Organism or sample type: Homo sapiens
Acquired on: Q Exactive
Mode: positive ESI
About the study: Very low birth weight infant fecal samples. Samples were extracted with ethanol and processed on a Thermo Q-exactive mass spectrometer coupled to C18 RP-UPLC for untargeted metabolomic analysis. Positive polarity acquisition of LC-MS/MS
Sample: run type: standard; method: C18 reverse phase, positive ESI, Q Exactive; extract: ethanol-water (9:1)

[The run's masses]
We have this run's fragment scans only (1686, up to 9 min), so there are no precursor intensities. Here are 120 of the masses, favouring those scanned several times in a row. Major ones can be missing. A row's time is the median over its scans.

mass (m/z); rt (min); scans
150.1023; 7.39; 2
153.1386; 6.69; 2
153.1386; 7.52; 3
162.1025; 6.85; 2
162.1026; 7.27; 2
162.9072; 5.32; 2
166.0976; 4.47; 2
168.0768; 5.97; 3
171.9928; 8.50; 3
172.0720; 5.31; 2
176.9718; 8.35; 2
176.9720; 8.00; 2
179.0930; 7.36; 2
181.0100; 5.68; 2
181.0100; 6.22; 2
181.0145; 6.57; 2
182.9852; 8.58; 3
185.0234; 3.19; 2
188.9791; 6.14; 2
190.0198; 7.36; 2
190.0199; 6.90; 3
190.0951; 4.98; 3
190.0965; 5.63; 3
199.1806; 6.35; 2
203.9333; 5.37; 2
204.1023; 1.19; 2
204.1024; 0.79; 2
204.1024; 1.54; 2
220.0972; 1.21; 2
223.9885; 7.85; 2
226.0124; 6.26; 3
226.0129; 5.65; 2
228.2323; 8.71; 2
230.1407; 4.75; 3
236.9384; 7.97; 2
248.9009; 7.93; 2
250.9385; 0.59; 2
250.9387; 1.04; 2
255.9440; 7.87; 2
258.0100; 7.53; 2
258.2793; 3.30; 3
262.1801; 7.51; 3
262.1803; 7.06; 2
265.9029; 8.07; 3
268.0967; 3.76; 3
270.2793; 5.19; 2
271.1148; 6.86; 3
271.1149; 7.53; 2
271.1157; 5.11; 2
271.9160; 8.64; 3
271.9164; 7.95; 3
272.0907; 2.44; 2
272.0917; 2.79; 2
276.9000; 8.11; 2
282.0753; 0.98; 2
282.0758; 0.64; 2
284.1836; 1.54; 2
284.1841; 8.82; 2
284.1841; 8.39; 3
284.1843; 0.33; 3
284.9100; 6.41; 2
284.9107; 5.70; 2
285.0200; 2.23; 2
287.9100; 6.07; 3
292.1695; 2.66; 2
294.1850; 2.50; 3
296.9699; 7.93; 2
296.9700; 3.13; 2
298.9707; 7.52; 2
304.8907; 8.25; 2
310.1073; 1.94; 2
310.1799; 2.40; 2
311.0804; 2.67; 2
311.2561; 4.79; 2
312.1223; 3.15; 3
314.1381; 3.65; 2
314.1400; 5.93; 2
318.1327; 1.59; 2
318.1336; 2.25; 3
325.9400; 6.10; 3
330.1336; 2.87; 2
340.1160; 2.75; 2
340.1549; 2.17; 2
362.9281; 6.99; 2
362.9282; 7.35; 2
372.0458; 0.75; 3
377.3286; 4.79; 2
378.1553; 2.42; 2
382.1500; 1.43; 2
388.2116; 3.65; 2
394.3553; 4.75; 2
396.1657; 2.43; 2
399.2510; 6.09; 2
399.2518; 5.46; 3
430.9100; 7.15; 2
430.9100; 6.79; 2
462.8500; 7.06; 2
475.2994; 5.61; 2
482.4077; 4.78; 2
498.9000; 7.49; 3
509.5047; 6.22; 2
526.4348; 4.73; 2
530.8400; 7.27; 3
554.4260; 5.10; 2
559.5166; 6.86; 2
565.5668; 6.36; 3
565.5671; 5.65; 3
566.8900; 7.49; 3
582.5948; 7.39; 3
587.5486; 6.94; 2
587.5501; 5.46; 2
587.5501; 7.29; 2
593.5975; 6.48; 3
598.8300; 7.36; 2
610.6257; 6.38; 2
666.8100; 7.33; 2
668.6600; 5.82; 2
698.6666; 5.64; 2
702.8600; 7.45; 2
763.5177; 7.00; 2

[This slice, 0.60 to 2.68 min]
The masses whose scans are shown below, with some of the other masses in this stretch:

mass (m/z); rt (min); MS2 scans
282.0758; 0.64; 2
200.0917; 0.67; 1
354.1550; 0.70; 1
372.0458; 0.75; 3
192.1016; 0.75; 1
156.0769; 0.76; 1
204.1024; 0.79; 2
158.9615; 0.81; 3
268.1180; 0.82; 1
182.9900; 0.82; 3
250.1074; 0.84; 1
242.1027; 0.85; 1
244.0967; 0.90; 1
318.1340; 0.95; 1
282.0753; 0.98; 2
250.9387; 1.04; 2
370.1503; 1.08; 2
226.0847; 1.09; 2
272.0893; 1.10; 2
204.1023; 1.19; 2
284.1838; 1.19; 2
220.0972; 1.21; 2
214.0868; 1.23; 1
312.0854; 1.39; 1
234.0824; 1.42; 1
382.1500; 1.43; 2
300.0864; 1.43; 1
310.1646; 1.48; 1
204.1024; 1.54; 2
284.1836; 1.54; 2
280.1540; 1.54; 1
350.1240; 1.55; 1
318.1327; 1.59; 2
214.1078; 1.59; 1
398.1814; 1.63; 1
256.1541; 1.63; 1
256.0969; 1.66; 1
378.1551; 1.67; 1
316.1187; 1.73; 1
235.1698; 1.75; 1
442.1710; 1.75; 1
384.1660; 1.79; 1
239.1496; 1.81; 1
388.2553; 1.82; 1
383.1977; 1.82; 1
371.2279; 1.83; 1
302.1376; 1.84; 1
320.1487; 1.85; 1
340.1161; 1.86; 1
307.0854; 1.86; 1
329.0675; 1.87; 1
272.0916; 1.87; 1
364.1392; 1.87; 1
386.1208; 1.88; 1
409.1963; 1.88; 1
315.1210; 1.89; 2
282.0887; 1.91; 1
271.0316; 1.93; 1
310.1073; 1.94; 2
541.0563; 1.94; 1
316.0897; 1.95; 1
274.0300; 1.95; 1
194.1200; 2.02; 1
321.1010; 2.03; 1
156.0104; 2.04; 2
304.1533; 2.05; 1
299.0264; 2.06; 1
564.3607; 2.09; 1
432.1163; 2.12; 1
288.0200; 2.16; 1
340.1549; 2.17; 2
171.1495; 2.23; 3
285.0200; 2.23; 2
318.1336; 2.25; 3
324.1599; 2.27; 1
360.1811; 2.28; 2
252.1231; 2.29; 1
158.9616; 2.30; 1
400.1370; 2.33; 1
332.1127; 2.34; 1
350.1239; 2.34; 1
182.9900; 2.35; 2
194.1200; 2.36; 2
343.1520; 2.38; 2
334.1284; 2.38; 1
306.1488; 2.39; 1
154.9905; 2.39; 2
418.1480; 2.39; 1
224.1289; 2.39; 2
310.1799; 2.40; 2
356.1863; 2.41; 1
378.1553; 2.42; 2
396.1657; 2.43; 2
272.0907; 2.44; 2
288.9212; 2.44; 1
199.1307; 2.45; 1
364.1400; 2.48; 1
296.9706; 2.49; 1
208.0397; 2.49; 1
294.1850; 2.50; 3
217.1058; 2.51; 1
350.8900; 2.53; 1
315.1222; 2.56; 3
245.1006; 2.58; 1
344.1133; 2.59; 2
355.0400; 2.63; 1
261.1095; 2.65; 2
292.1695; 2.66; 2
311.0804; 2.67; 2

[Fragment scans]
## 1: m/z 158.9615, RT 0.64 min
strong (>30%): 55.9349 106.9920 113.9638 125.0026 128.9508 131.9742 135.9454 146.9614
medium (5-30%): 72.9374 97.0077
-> Likely salt cluster ion.

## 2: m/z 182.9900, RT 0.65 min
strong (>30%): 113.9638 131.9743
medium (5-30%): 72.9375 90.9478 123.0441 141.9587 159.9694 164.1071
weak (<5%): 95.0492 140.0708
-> Likely inorganic or metal-containing ion.

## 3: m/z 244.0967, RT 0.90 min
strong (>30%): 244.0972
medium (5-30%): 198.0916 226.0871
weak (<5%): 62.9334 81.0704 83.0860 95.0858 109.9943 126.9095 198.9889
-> The ion is C14H14NO3+.
Annotated peaks:
- 81.0704: C6H9+ (C8H5NO3 lost)
- 198.0916: C13H12NO+ (CH2O2 lost)
- 226.0871: C14H12NO2+ (H2O lost)
- 244.0972: C14H14NO3+ precursor

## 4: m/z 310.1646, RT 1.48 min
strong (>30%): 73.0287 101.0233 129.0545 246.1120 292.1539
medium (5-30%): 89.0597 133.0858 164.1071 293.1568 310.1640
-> The ion is C16H24NO5+.
Annotated peaks:
- 73.0287: C3H5O2+
- 89.0597: C4H9O2+
- 101.0233: C4H5O3+
- 129.0545: C6H9O3+ (C10H15NO2 lost)
- 133.0858: C6H13O3+ (C10H11NO2 lost)
- 164.1071: C10H14NO+ (C6H10O4 lost)
- 246.1120: C14H16NO3+
- 292.1539: C16H22NO4+ (H2O lost)
- 310.1640: C16H24NO5+ precursor

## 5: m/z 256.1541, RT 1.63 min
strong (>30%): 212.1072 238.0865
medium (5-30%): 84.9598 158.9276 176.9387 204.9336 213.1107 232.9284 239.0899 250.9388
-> Best ion formula, uncertain: C13H22NO4+. Another ion of the same compound would help confirm this. Some main peaks are unassigned, so the spectrum may be mixed.

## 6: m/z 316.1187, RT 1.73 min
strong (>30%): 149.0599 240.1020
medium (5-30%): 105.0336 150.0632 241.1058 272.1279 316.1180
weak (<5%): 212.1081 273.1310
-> Ion C17H18NO5+, likely [M+H]+ of C17H17NO5; structure open.
Annotated peaks:
- 105.0336: C7H5O+
- 149.0599: C9H9O2+ (C8H9NO3 lost)
- 240.1020: C15H14NO2+ (C2H4O3 lost)
- 272.1279: C16H18NO3+ (CO2 lost)
- 316.1180: C17H18NO5+ precursor

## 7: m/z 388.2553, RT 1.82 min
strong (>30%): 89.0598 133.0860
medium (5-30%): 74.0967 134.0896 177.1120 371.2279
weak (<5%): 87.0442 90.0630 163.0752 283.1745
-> [M+NH4]+ of C16H34O9, probably Octaethylene glycol, OCCOCCOCCOCCOCCOCCOCCOCCO. Class: Organooxygen compounds.
Annotated peaks:
- 87.0442: C4H7O2+
- 89.0598: C4H9O2+ (piece *CCOCCO)
- 133.0860: C6H13O3+ (piece *CCOCCOCCO)
- 177.1120: C8H17O4+ (piece *CCOCCOCCOCCO)
- 283.1745: C12H27O7+ (piece *OCCOCCOCCOCCOCCOCCO)
- 371.2279: C16H35O9+ (NH3 lost)
Ranked candidates for C16H34O9 [M+NH4]+:
- Octaethylene glycol, OCCOCCOCCOCCOCCOCCOCCOCCO: 0.90
- not listed: 0.10

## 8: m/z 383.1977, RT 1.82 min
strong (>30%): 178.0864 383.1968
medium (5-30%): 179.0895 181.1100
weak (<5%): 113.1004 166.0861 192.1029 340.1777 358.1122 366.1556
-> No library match. Candidate ion formulas, none certain: C22H27N2O4+, score 0.30.

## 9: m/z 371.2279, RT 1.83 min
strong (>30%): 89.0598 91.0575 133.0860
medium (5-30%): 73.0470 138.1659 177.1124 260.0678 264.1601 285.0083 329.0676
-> Comes out with scan 7, and the two masses fit one molecule, C16H34O9, as [M+NH4]+ there and [M+H]+ here. [M+H]+ of C16H34O9, probably Octaethylene glycol, OCCOCCOCCOCCOCCOCCOCCOCCO. Class: Organooxygen compounds.
Annotated peaks:
- 89.0598: C4H9O2+ (piece *CCOCCO)
- 133.0860: C6H13O3+ (piece *CCOCCOCCO)
- 177.1124: C8H17O4+ (piece *CCOCCOCCOCCO)
Ranked candidates for C16H34O9 [M+H]+:
- Octaethylene glycol, OCCOCCOCCOCCOCCOCCOCCOCCO: 0.87
- not listed: 0.13

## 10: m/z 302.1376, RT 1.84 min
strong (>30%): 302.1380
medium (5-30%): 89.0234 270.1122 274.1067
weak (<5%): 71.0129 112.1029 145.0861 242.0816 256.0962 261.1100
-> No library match. Candidate ion formulas, none certain: C17H20NO4+, score 0.48. Losses from the precursor: C2H4 to 274.1067, CH4O to 270.1122, C2H6O to 256.0962. Low-mass fragments fit 89.0234 C3H5O3+, 71.0129 C3H3O2+.

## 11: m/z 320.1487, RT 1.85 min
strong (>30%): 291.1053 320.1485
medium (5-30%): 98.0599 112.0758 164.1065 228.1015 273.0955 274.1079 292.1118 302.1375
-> Ion C17H22NO5+, likely [M+H]+ of C17H21NO5; structure open. A better scan would help confirm this.
Annotated peaks:
- 98.0599: C5H8NO+
- 112.0758: C6H10NO+
- 164.1065: C10H14NO+ (C7H8O4 lost)
- 228.1015: C14H14NO2+ (C3H8O3 lost)
- 274.1079: C15H16NO4+ (C2H6O lost)
- 302.1375: C17H20NO4+ (H2O lost)
- 320.1485: C17H22NO5+ precursor

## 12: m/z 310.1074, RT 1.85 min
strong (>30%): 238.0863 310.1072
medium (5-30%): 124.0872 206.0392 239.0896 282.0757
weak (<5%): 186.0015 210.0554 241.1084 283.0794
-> Best ion formula, uncertain: C18H16NO4+.
Annotated peaks:
- 210.0554: C13H8NO2+ (C5H8O2 lost)
- 238.0863: C15H12NO2+ (C3H4O2 lost)
- 282.0757: C16H12NO4+ (C2H4 lost)
- 310.1072: C18H16NO4+ precursor

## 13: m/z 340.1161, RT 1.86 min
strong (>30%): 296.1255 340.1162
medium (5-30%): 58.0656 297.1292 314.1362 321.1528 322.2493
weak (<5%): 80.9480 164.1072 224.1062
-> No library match. Candidate ion formulas, none certain: C12H23NO8P+, score 0.28. Losses from the precursor: CO2 to 296.1255. Low-mass fragments fit 58.0656 C3H8N+.

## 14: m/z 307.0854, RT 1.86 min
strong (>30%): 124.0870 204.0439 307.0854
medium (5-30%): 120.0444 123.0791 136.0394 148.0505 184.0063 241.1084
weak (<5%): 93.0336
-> [M+H]+ of C13H14N4O3S, probably Cc1cc(C)nc(NS(=O)(=O)c2ccc(NC=O)cc2)n1. Class: Benzene and substituted derivatives.
Annotated peaks:
- 93.0336: C6H5O+
- 120.0444: C7H6NO+ (piece *c1ccc(NC=O)cc1)
- 123.0791: C6H9N3+•
- 124.0870: C6H10N3+ (piece *Nc1nc(C)cc(C)n1)
- 136.0394: C7H6NO2+ (C6H9N3OS lost)
- 148.0505: C7H6N3O+ (C6H9NO2S lost)
- 184.0063: C7H6NO3S+ (piece *S(=O)(=O)c1ccc(NC=O)cc1)
- 204.0439: C6H10N3O3S+ (C7H5N lost)
- 241.1084: C13H13N4O+ (H2O2S lost)
- 307.0854: C13H15N4O3S+ precursor
Ranked candidates for C13H14N4O3S [M+H]+:
- Cc1cc(C)nc(NS(=O)(=O)c2ccc(NC=O)cc2)n1: 0.73
- not listed: 0.27

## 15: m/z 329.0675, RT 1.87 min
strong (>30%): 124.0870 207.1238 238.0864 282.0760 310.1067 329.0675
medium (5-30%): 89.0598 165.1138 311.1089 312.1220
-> Elutes with scan 14, and the two masses fit one molecule, C13H14N4O3S, as [M+H]+ there and [M+Na]+ here. The ion is then C13H14N4NaO3S+.

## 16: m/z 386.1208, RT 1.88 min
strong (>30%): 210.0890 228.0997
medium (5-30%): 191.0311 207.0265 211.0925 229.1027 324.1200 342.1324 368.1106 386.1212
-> Ion C18H21NNaO7+, likely [M+Na]+ of C18H21NO7; structure open.
Annotated peaks:
- 191.0311: C8H8NaO4+ (C10H13NO3 lost)
- 207.0265: C8H8NaO5+ (C10H13NO2 lost)
- 210.0890: C12H13NNaO+ (C6H8O6 lost)
- 228.0997: C12H15NNaO2+ (C6H6O5 lost)
- 324.1200: C17H19NNaO4+ (CH2O3 lost)
- 342.1324: C17H21NNaO5+ (CO2 lost)
- 368.1106: C18H19NNaO6+ (H2O lost)
- 386.1212: C18H21NNaO7+ precursor

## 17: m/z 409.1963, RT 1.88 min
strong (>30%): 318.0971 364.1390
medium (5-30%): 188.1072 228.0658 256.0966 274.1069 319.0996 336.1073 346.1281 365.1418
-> Best ion formula, uncertain: C20H29N2O7+. A better scan would help confirm this.

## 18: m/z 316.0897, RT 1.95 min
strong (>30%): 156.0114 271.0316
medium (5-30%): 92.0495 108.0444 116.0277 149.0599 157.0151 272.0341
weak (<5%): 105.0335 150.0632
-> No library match. Formula: undetermined. Losses from the precursor: C2H7N to 271.0316. Low-mass fragments fit 92.0495 C6H6N+.

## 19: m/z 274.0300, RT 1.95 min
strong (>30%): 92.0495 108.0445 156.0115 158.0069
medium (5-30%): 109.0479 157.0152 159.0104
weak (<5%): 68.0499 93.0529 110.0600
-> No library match. Candidate ion formulas, none certain: C12H8N3O3S+, score 0.19; C11H13ClNO3S+, score 0.11. Low-mass fragments fit 92.0495 C6H6N+.

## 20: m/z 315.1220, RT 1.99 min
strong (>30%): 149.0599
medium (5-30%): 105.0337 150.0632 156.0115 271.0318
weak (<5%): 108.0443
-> [M+H]+ of C18H18O5, probably Diethylene glycol dibenzoate, O=C(OCCOCCOC(=O)c1ccccc1)c1ccccc1.
Annotated peaks:
- 105.0337: C7H5O+ benzoyl
- 149.0599: C9H9O2+ (piece *CCOC(=O)c1ccccc1)
Ranked candidates for C18H18O5 [M+H]+:
- Diethylene glycol dibenzoate, O=C(OCCOCCOC(=O)c1ccccc1)c1ccccc1: 0.83
- not listed: 0.17

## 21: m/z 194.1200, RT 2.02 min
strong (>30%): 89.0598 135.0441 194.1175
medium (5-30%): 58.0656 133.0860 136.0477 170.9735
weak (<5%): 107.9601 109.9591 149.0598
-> Ion C11H16NO2+, likely [M+H]+ of C11H15NO2; structure open.
Annotated peaks:
- 58.0656: C3H8N+ (C8H8O2 lost)
- 135.0441: C8H7O2+ (C3H9N lost)
- 149.0598: C9H9O2+ (C2H7N lost)
- 194.1175: C11H16NO2+ precursor

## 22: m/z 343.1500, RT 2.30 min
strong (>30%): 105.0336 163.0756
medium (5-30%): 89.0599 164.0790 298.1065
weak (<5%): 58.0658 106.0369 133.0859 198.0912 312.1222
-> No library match. Candidate ion formulas, none certain: C15H23N2O7+, score 0.49. Low-mass fragments fit 89.0599 C4H9O2+.

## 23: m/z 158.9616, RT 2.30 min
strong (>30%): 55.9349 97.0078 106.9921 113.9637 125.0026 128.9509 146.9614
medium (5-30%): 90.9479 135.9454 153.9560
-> Likely salt cluster ion.

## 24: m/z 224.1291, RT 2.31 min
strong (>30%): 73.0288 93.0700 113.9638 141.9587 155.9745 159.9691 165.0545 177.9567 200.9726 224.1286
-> Best ion formula, uncertain: C12H18NO3+. Some main peaks are unassigned, so the spectrum may be mixed.

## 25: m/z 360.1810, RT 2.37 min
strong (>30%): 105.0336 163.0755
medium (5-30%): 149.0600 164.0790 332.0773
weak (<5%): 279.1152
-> [M+NH4]+ of C20H22O5; best candidate, uncertain: Di(propylene glycol) dibenzoate, CC(COCC(C)OC(=O)c1ccccc1)OC(=O)c1ccccc1. Class: Benzene and substituted derivatives.
Annotated peaks:
- 105.0336: C7H5O+
- 149.0600: C9H9O2+
- 163.0755: C10H11O2+ (C10H15NO3 lost)
Ranked candidates for C20H22O5 [M+NH4]+:
- Di(propylene glycol) dibenzoate, CC(COCC(C)OC(=O)c1ccccc1)OC(=O)c1ccccc1: 0.62
- 2-(2-benzoyloxypropoxy)propyl benzoate, CC(COC(=O)c1ccccc1)OCC(C)OC(=O)c1ccccc1: 0.14
- 2-(1-benzoyloxypropan-2-yloxy)propyl benzoate, CC(COC(=O)c1ccccc1)OC(C)COC(=O)c1ccccc1: 0.06
- 3-(3-benzoyloxypropoxy)propyl benzoate, O=C(OCCCOCCCOC(=O)c1ccccc1)c1ccccc1: 0.04
- not listed: 0.14

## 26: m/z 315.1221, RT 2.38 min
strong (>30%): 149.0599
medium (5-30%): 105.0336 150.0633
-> [M+H]+ of C18H18O5, probably Diethylene glycol dibenzoate, O=C(OCCOCCOC(=O)c1ccccc1)c1ccccc1.
Annotated peaks:
- 105.0336: C7H5O+ benzoyl
- 149.0599: C9H9O2+ (piece *CCOC(=O)c1ccccc1)
Ranked candidates for C18H18O5 [M+H]+:
- Diethylene glycol dibenzoate, O=C(OCCOCCOC(=O)c1ccccc1)c1ccccc1: 0.84
- not listed: 0.16

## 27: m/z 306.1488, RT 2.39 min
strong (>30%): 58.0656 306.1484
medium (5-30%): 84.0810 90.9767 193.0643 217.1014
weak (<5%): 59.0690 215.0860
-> Best ion formula, uncertain: C20H20NO2+.
Annotated peaks:
- 58.0656: C3H8N+
- 84.0810: C5H10N+
- 193.0643: C14H9O+ (C6H11NO lost)
- 217.1014: C17H13+ (C3H7NO2 lost)
- 306.1484: C20H20NO2+ precursor

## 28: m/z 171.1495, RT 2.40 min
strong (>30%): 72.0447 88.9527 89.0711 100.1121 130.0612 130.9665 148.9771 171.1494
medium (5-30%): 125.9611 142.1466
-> Ion C9H19N2O+, likely [M+H]+ of C9H18N2O; structure open. Some main peaks are unassigned, so the spectrum may be mixed.

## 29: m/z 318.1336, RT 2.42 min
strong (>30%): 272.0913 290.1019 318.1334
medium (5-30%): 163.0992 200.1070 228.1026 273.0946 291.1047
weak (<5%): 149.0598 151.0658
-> Ion C17H20NO5+, likely [M+H]+ of C17H19NO5; structure open.
Annotated peaks:
- 149.0598: C9H9O2+ (C8H11NO3 lost)
- 200.1070: C13H14NO+ (C4H6O4 lost)
- 228.1026: C14H14NO2+ (C3H6O3 lost)
- 272.0913: C15H14NO4+ (C2H6O lost)
- 290.1019: C15H16NO5+ (C2H4 lost)
- 318.1334: C17H20NO5+ precursor

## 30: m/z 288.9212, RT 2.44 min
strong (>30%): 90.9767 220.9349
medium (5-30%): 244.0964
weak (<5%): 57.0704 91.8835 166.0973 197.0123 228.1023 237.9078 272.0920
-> Likely inorganic or metal-containing ion.

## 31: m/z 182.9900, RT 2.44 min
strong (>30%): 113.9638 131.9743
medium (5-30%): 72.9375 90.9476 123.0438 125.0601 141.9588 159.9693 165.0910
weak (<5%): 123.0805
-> Likely inorganic or metal-containing ion. A better scan would help confirm this.

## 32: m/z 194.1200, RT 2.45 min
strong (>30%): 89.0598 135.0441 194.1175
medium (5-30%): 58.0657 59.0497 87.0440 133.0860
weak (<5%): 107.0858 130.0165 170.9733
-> Ion C11H16NO2+, likely [M+H]+ of C11H15NO2; structure open.
Annotated peaks:
- 58.0657: C3H8N+ (C8H8O2 lost)
- 59.0497: C3H7O+ (C8H9NO lost)
- 87.0440: C4H7O2+ (C7H9N lost)
- 107.0858: C8H11+ (C3H5NO2 lost)
- 135.0441: C8H7O2+ (C3H9N lost)
- 194.1175: C11H16NO2+ precursor

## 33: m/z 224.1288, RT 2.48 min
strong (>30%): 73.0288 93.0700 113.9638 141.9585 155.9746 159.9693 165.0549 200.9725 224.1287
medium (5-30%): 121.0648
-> Best ion formula, uncertain: C12H18NO3+. A better scan would help confirm this. Some main peaks are unassigned, so the spectrum may be mixed.

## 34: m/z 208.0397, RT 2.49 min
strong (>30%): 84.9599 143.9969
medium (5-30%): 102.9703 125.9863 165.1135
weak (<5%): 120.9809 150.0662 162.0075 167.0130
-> Likely calcium adduct ion: CaC7H10N3O2+.

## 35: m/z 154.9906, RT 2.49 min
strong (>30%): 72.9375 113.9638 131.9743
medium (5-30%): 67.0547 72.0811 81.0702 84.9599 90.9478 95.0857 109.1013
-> Likely inorganic or metal-containing ion.

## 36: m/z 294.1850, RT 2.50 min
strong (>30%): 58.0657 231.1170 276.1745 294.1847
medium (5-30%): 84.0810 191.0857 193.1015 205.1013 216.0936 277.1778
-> [M+H]+ of C20H23NO, probably E-10-Hydroxyamitriptyline, CN(C)CCC=C1c2ccccc2CC(O)c2ccccc21. Class: Dibenzocycloheptenes.
Annotated peaks:
- 58.0657: C3H8N+ dimethyliminium
- 84.0810: C5H10N+
- 191.0857: C15H11+ (C5H13NO lost)
- 193.1015: C15H13+ (C5H11NO lost)
- 205.1013: C16H13+ (C4H11NO lost)
- 216.0936: C17H12+•
- 231.1170: C18H15+
- 276.1745: C20H22N+ (H2O lost)
- 294.1847: C20H24NO+ precursor
Ranked candidates for C20H23NO [M+H]+:
- E-10-Hydroxyamitriptyline, CN(C)CCC=C1c2ccccc2CC(O)c2ccccc21: 0.73
- CN(C)CCCC1(O)c2ccccc2C=Cc2ccccc21: 0.05
- not listed: 0.22

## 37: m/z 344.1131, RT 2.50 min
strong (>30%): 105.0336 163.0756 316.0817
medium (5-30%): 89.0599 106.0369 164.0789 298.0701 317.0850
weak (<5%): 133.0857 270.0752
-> Ion C18H18NO6+, likely [M+H]+ of C18H17NO6; structure open. A better scan would help confirm this.
Annotated peaks:
- 89.0599: C4H9O2+
- 105.0336: C7H5O+
- 163.0756: C10H11O2+ (C8H7NO4 lost)
- 270.0752: C15H12NO4+ (C3H6O2 lost)
- 298.0701: C16H12NO5+ (C2H6O lost)
- 316.0817: C16H14NO6+ (C2H4 lost)

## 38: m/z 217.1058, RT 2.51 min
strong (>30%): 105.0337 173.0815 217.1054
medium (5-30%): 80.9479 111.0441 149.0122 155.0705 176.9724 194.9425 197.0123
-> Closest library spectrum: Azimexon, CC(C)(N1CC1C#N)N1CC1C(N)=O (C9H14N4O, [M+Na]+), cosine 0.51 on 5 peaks; too weak to name it. Candidate ion formulas, none certain: C10H17O5+, score 0.63. The first would be C10H16O5 as [M+H]+. Under C10H17O5+: assigned ions: 173.0815 C8H13O4+, 155.0705 C8H11O3+, 111.0441 C6H7O2+, 105.0337 C7H5O+.

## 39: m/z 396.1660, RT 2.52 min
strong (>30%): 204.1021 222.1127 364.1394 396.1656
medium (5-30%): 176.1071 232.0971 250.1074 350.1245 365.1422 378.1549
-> Best ion formula, uncertain: C19H26NO8+. Another ion of the same compound would help confirm this.
Annotated peaks:
- 176.1071: C11H14NO+
- 204.1021: C12H14NO2+ (C7H12O6 lost)
- 222.1127: C12H16NO3+ (C7H10O5 lost)
- 232.0971: C13H14NO3+ (C6H12O5 lost)
- 250.1074: C13H16NO4+ (C6H10O4 lost)
- 350.1245: C17H20NO7+ (C2H6O lost)
- 364.1394: C18H22NO7+ (CH4O lost)
- 378.1549: C19H24NO7+ (H2O lost)
- 396.1656: C19H26NO8+ precursor

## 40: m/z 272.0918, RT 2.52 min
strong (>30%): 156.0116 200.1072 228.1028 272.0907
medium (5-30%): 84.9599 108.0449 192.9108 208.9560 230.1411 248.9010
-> Best ion formula, uncertain: C15H14NO4+. May be an in-source fragment.

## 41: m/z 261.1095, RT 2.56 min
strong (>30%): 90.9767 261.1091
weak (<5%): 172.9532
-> Likely inorganic or metal-containing ion.

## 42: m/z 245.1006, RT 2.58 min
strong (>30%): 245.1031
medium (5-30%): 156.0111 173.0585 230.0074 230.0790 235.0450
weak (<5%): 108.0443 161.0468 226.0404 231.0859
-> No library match. Formula: undetermined.

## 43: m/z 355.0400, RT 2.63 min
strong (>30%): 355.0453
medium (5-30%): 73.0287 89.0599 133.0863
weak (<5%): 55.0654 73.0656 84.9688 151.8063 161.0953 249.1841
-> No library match. Candidate ion formulas, none certain: C16H16ClO5S+, score 0.11. Low-mass fragments fit 133.0863 C6H13O3+, 89.0599 C4H9O2+, 73.0656 C4H9O+, 73.0287 C3H5O2+. Often a marker: 133.0863 (polyethylene glycol unit), 89.0599 (polyethylene glycol unit); isomers are possible.

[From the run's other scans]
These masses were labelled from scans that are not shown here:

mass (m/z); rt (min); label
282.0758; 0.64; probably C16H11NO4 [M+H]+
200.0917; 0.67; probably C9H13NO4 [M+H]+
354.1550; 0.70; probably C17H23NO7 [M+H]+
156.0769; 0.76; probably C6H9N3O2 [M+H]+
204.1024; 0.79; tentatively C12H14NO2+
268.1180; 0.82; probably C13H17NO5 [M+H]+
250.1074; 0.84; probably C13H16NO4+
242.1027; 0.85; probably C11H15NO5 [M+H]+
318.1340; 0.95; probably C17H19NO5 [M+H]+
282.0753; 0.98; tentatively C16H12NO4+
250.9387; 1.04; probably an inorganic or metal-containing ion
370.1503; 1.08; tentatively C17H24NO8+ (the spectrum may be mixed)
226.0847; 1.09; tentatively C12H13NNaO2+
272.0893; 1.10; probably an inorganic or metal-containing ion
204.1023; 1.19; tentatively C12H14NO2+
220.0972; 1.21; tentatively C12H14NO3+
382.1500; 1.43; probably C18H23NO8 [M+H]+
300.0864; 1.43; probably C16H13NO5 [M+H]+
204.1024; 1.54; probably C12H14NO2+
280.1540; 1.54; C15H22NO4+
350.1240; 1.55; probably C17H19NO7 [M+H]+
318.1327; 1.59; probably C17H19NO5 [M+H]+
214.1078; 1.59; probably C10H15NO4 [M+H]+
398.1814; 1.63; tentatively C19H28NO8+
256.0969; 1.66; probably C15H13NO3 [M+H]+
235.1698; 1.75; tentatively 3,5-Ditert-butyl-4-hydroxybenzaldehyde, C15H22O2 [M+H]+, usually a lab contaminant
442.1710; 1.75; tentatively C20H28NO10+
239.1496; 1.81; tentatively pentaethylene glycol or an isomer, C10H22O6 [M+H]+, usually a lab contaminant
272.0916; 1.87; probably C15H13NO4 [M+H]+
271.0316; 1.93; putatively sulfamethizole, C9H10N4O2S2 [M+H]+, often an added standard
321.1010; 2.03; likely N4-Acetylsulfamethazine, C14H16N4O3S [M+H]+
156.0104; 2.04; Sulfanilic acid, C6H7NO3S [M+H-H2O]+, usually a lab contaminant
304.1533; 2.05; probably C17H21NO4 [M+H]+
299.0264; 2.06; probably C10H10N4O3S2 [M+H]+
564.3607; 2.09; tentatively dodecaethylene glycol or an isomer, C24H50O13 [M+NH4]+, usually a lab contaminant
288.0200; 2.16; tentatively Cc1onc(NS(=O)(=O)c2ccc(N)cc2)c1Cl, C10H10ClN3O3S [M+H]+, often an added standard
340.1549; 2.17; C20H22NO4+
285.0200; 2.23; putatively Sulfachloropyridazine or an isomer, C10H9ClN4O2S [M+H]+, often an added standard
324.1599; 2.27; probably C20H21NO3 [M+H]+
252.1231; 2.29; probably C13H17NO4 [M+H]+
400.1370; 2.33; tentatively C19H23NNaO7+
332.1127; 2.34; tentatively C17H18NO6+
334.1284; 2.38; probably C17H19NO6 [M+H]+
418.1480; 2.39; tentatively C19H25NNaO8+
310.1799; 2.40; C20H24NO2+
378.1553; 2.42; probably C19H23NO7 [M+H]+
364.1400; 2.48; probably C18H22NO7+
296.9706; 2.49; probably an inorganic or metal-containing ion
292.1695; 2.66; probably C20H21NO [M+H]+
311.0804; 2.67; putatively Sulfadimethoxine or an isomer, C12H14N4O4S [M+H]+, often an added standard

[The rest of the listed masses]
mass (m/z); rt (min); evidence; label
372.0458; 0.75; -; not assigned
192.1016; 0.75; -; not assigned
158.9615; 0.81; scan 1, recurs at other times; probably a salt cluster ion (perhaps background, or a peak's tail)
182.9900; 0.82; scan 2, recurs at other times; probably an inorganic or metal-containing ion (perhaps background, or a peak's tail)
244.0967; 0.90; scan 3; C14H14NO3+
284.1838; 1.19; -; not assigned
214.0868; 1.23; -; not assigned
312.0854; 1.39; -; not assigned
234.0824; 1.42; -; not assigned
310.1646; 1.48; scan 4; C16H24NO5+
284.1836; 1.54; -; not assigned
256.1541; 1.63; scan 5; tentatively C13H22NO4+ (the spectrum may be mixed)
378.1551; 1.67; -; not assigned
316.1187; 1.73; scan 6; probably C17H17NO5 [M+H]+
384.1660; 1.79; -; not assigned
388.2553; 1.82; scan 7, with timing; probably [M+NH4]+ of the molecule that gives 371.2279 (likely Octaethylene glycol), usually a lab contaminant
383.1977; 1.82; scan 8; not assigned
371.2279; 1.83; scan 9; likely Octaethylene glycol, C16H34O9 [M+H]+, usually a lab contaminant
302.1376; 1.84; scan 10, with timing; probably [M+H-H2O]+ of the molecule that gives 320.1487 (C17H21NO5)
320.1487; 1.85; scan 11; probably C17H21NO5 [M+H]+
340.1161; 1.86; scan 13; not assigned
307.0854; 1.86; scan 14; likely Cc1cc(C)nc(NS(=O)(=O)c2ccc(NC=O)cc2)n1, C13H14N4O3S [M+H]+
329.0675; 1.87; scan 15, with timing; probably [M+Na]+ of the molecule that gives 307.0854 (likely Cc1cc(C)nc(NS(=O)(=O)c2ccc(NC=O)cc2)n1)
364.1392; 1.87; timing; probably [M+H]+ of the molecule that gives 386.1208 (C18H21NO7)
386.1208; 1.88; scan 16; probably C18H21NO7 [M+Na]+
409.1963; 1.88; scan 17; tentatively C20H29N2O7+
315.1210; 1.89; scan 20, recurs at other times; likely Diethylene glycol dibenzoate, C18H18O5 [M+H]+, usually a lab contaminant (perhaps background, or a peak's tail)
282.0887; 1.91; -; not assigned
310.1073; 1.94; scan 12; tentatively C18H16NO4+
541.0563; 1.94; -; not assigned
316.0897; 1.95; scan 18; not assigned
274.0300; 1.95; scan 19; not assigned
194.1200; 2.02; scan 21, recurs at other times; probably C11H15NO2 [M+H]+ (perhaps background, or a peak's tail)
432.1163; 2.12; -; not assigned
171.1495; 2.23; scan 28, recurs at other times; probably C9H18N2O [M+H]+ (the spectrum may be mixed) (perhaps background, or a peak's tail)
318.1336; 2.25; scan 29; probably C17H19NO5 [M+H]+
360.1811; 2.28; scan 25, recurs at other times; tentatively Di(propylene glycol) dibenzoate, C20H22O5 [M+NH4]+, usually a lab contaminant (perhaps background, or a peak's tail)
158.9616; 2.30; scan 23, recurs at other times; probably a salt cluster ion (perhaps background, or a peak's tail)
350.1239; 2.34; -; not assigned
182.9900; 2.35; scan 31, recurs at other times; probably an inorganic or metal-containing ion (perhaps background, or a peak's tail)
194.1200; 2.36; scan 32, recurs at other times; probably C11H15NO2 [M+H]+ (perhaps background, or a peak's tail)
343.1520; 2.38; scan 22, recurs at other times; not assigned (perhaps background, or a peak's tail)
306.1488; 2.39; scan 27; tentatively C20H20NO2+
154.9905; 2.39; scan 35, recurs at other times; probably an inorganic or metal-containing ion (perhaps background, or a peak's tail)
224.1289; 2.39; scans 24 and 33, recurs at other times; tentatively C12H18NO3+ (the spectrum may be mixed) (perhaps background, or a peak's tail)
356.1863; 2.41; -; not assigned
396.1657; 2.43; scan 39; tentatively C19H26NO8+
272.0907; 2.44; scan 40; tentatively C15H14NO4+
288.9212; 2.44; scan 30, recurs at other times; probably an inorganic or metal-containing ion (perhaps background, or a peak's tail)
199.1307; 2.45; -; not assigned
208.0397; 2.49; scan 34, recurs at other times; probably a calcium adduct ion (perhaps background, or a peak's tail)
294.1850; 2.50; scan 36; likely E-10-Hydroxyamitriptyline, C20H23NO [M+H]+
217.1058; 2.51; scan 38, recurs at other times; not assigned (perhaps background, or a peak's tail)
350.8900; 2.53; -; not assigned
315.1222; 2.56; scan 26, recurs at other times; likely Diethylene glycol dibenzoate, C18H18O5 [M+H]+, usually a lab contaminant (perhaps background, or a peak's tail)
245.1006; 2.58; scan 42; not assigned
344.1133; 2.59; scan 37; probably C18H17NO6 [M+H]+
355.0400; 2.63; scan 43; not assigned
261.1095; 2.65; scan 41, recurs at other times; probably an inorganic or metal-containing ion (perhaps background, or a peak's tail)

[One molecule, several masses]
- At 1.83 min, 2 masses probably come from one molecule, likely Octaethylene glycol (C16H34O9), usually a lab contaminant: 371.2279 [M+H]+ and 388.2553 [M+NH4]+.
- At 1.85 min, 2 masses probably come from one molecule, C17H21NO5: 320.1487 [M+H]+ and 302.1376 [M+H-H2O]+.
- At 1.86 min, 2 masses probably come from one molecule, likely Cc1cc(C)nc(NS(=O)(=O)c2ccc(NC=O)cc2)n1 (C13H14N4O3S): 307.0854 [M+H]+ and 329.0675 [M+Na]+.
- At 1.88 min, 2 masses probably come from one molecule, C18H21NO7: 386.1208 [M+Na]+ and 364.1392 [M+H]+.